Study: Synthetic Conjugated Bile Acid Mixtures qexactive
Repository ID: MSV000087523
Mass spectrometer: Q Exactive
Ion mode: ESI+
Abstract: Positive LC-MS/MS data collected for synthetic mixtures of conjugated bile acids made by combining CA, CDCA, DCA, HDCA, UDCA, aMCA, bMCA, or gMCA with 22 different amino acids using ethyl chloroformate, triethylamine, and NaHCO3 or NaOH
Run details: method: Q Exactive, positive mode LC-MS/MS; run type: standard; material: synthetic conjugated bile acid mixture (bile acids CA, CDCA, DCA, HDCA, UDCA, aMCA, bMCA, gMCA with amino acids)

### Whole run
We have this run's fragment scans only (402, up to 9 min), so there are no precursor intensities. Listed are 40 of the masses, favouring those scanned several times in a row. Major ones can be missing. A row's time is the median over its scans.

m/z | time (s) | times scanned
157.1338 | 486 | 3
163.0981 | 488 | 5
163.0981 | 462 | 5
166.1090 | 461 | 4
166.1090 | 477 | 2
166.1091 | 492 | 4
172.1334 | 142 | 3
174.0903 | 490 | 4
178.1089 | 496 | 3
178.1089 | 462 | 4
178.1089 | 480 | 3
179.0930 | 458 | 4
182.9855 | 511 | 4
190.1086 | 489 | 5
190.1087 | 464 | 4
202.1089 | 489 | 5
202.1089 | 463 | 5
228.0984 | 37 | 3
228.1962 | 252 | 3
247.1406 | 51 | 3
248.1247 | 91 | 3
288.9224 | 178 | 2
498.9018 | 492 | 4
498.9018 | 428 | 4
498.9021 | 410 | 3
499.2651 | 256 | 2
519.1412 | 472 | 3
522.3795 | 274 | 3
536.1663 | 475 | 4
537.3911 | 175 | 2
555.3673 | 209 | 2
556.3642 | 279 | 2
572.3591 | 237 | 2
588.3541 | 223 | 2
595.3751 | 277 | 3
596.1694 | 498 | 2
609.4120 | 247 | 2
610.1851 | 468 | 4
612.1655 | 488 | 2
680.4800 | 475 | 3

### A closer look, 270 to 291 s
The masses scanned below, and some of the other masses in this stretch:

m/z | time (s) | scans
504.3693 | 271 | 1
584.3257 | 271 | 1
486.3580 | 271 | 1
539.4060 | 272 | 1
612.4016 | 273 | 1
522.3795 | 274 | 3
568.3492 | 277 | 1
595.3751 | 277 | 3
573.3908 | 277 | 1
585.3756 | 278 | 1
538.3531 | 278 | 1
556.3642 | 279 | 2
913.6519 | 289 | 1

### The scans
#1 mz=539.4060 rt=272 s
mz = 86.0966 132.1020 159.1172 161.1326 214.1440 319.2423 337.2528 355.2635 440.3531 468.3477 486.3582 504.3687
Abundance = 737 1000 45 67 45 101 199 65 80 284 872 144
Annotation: Likely Leucocholic acid, CC(C)CC(NC(=O)CCC(C)C1CCC2C3C(O)CC4CC(O)CCC4(C)C3CC(O)C12C)C(=O)O or a close isomer (C30H51NO6, [M+NH4]+). Likely class: Steroids and steroid derivatives.
Peak assignments: m/z 86.0966 C5H12N+ | m/z 132.1020 C6H14NO2+ | m/z 159.1172 C12H15+ | m/z 161.1326 C12H17+ | m/z 214.1440 C11H20NO3+ | m/z 440.3531 C29H46NO2+ | m/z 468.3477 C30H46NO3+ | m/z 486.3582 C30H48NO4+ loss of 2 H2O + NH3 | m/z 504.3687 C30H50NO5+ loss of H2O + NH3

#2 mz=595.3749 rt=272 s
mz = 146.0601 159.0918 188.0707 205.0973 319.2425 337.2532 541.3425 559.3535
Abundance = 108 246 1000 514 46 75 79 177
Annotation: Likely formula C35H50N2O6 ([M+H]+, ion C35H51N2O6+). Likely class: Steroids and steroid derivatives.
Peak assignments: m/z 146.0601 C9H8NO+ | m/z 159.0918 C10H11N2+ | m/z 188.0707 C11H10NO2+ | m/z 205.0973 C11H13N2O2+ | m/z 319.2425 C24H31+ | m/z 337.2532 C24H33O+ | m/z 541.3425 C35H45N2O3+ loss of 3 H2O | m/z 559.3535 C35H47N2O4+ loss of 2 H2O

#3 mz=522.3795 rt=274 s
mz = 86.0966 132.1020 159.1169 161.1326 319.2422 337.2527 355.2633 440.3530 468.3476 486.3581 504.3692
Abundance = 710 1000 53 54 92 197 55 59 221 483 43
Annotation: Comes out with scan 1, and together they fit one molecule, C30H51NO6, as [M+NH4]+ there and [M+H]+ here. The ion is then C30H52NO6+.
Ranked candidates for C30H51NO6 [M+H]+: CC(C)CC(NC(=O)CCC(C)C1CCC2C3C(O)C(O)C4CC(O)CCC4(C)C3CCC12C)C(=O)O (in silico): 20% | Ile/Leu-gMCA, CCC(C)C(NC(=O)CCC(C)C1CCC2C3C(O)C(O)C4CC(O)CCC4(C)C3CCC12C)C(=O)O (in silico): 3% | not listed: 77%
Peak assignments: m/z 86.0966 C5H12N+ | m/z 132.1020 C6H14NO2+ | m/z 159.1169 C12H15+ | m/z 161.1326 C12H17+ | m/z 440.3530 C29H46NO2+ | m/z 468.3476 C30H46NO3+ loss of 3 H2O | m/z 486.3581 C30H48NO4+ loss of 2 H2O | m/z 504.3692 C30H50NO5+ loss of H2O

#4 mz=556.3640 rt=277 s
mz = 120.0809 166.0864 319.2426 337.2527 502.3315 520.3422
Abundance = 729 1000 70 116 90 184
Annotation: Phe-CA, CC(CCC(=O)NC(Cc1ccccc1)C(=O)O)C1CCC2C3C(O)CC4CC(O)CCC4(C)C3CC(O)C12C or a close isomer (C33H49NO6, [M+H]+). Likely class: Steroids and steroid derivatives.
Peak assignments: m/z 120.0809 C8H10N+ | m/z 166.0864 C9H12NO2+ | m/z 319.2426 C24H31+ | m/z 337.2527 C24H33O+ | m/z 502.3315 C33H44NO3+ loss of 3 H2O | m/z 520.3422 C33H46NO4+ loss of 2 H2O

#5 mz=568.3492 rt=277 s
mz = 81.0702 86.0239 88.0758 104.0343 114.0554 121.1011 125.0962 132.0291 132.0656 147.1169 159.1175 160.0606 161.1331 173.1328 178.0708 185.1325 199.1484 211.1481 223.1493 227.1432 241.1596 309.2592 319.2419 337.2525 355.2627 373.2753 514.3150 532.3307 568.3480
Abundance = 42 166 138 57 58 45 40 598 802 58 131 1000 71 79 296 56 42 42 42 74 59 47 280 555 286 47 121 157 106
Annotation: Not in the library, but it fragments like Glu-aMCA (CC(CCC(=O)NC(CCC(=O)O)C(=O)O)C1CCC2C3C(O)C(O)C4CC(O)CCC4(C)C3CCC12C) offset by +30.0106 = +CH2O. So [M+H]+ of C30H49NO9. Treat the relationship as a lead only.
Peak assignments: m/z 81.0702 C6H9+ | m/z 114.0554 C5H8NO2+ | m/z 121.1011 C9H13+ | m/z 125.0962 C8H13O+ | m/z 132.0656 C5H10NO3+ | m/z 147.1169 C11H15+ | m/z 159.1175 C12H15+ | m/z 160.0606 C6H10NO4+ | m/z 161.1331 C12H17+ | m/z 173.1328 C13H17+ | m/z 178.0708 C6H12NO5+ | m/z 185.1325 C14H17+ | m/z 199.1484 C15H19+ | m/z 211.1481 C16H19+ | m/z 223.1493 C17H19+ | m/z 227.1432 C16H19O+ | m/z 241.1596 C17H21O+ | m/z 355.2627 C24H35O2+ | m/z 568.3480 C30H50NO9+ (precursor)

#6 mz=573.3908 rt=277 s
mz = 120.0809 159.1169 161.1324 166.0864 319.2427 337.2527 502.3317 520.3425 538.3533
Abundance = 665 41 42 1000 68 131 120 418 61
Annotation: Appears at about the same time as scan 4, and the two masses fit one molecule, C33H49NO6, as [M+H]+ there and [M+NH4]+ here. The ion is then C33H53N2O6+.
Ranked candidates for C33H49NO6 [M+NH4]+: Phe-CA, CC(CCC(=O)NC(Cc1ccccc1)C(=O)O)C1CCC2C3C(O)CC4CC(O)CCC4(C)C3CC(O)C12C: 20% | Phe-gMCA, CC(CCC(=O)NC(Cc1ccccc1)C(=O)O)C1CCC2C3C(O)C(O)C4CC(O)CCC4(C)C3CCC12C (in silico): 16% | not listed: 64%
Peak assignments: m/z 120.0809 C8H10N+ | m/z 159.1169 C12H15+ | m/z 161.1324 C12H17+ | m/z 166.0864 C9H12NO2+ | m/z 319.2427 C24H31+ | m/z 337.2527 C24H33O+ | m/z 502.3317 C33H44NO3+ | m/z 520.3425 C33H46NO4+ loss of 2 H2O + NH3 | m/z 538.3533 C33H48NO5+ loss of H2O + NH3

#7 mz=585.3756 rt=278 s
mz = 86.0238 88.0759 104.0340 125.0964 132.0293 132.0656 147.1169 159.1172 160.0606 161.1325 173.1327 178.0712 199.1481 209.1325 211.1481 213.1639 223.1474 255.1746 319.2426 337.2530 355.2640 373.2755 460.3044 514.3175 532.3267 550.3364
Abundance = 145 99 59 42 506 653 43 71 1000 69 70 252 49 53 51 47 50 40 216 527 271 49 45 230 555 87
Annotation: Elutes with scan 5, and the two masses fit one molecule, C30H49NO9, as [M+H]+ there and [M+NH4]+ here. That would make the ion C30H53N2O9+.
Peak assignments: m/z 86.0238 C3H4NO2+ | m/z 88.0759 C4H10NO+ | m/z 104.0340 C3H6NO3+ | m/z 125.0964 C8H13O+ | m/z 132.0293 C4H6NO4+ | m/z 132.0656 C5H10NO3+ | m/z 147.1169 C11H15+ | m/z 159.1172 C12H15+ | m/z 160.0606 C6H10NO4+ | m/z 161.1325 C12H17+ | m/z 173.1327 C13H17+ | m/z 178.0712 C6H12NO5+ | m/z 199.1481 C15H19+ | m/z 209.1325 C16H17+ | m/z 211.1481 C16H19+ | m/z 213.1639 C16H21+ | m/z 223.1474 C17H19+ | m/z 255.1746 C18H23O+ | m/z 319.2426 C24H31+ | m/z 514.3175 C30H44NO6+ | m/z 532.3267 C30H46NO7+ loss of 2 H2O + NH3 | m/z 550.3364 C30H48NO8+ loss of H2O + NH3

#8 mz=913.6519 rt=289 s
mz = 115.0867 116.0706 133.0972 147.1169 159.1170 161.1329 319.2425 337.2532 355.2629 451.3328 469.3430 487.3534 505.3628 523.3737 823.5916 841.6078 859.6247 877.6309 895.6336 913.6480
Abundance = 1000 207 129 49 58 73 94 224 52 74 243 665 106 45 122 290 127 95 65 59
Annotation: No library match. Formula: undetermined. Fragments with one fitting formula: 161.1329 C12H17+, 159.1170 C12H15+, 133.0972 C5H13N2O2+, 116.0706 C5H10NO2+, 115.0867 C5H11N2O+.

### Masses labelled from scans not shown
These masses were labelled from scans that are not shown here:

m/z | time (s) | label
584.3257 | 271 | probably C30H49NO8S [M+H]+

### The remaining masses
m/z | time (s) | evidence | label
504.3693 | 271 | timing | probably [M+H-H2O]+ of the molecule that gives 539.4060 (likely Leucocholic acid or an isomer)
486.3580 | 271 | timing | probably [M+H-2H2O]+ of the molecule that gives 539.4060 (likely Leucocholic acid or an isomer)
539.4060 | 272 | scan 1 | likely Leucocholic acid or an isomer, C30H51NO6 [M+NH4]+
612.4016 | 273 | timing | probably [M+NH4]+ of the molecule that gives 595.3751 (C35H50N2O6)
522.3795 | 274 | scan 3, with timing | probably [M+H]+ of the molecule that gives 539.4060 (likely Leucocholic acid or an isomer)
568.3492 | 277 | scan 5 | probably C30H49NO9 [M+H]+
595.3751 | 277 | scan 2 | probably C35H50N2O6 [M+H]+
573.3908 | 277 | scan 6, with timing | probably [M+NH4]+ of the molecule that gives 556.3642 (Phe-CA or an isomer)
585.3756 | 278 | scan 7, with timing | probably [M+NH4]+ of the molecule that gives 568.3492 (C30H49NO9)
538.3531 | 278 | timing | probably [M+H-H2O]+ of the molecule that gives 556.3642 (Phe-CA or an isomer)
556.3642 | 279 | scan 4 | Phe-CA or an isomer, C33H49NO6 [M+H]+
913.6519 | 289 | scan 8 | not assigned

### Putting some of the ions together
- At 272 s, 4 masses probably come from one molecule, likely Leucocholic acid or an isomer (C30H51NO6): 539.4060 [M+NH4]+, 522.3795 [M+H]+, 504.3693 [M+H-H2O]+ and 486.3580 [M+H-2H2O]+.
- At 277 s, 2 masses probably come from one molecule, C30H49NO9: 568.3492 [M+H]+ and 585.3756 [M+NH4]+.
- At 277 s, 2 masses probably come from one molecule, C35H50N2O6: 595.3751 [M+H]+ and 612.4016 [M+NH4]+.
- At 279 s, 3 masses probably come from one molecule, Phe-CA or an isomer (C33H49NO6): 556.3642 [M+H]+, 573.3908 [M+NH4]+ and 538.3531 [M+H-H2O]+.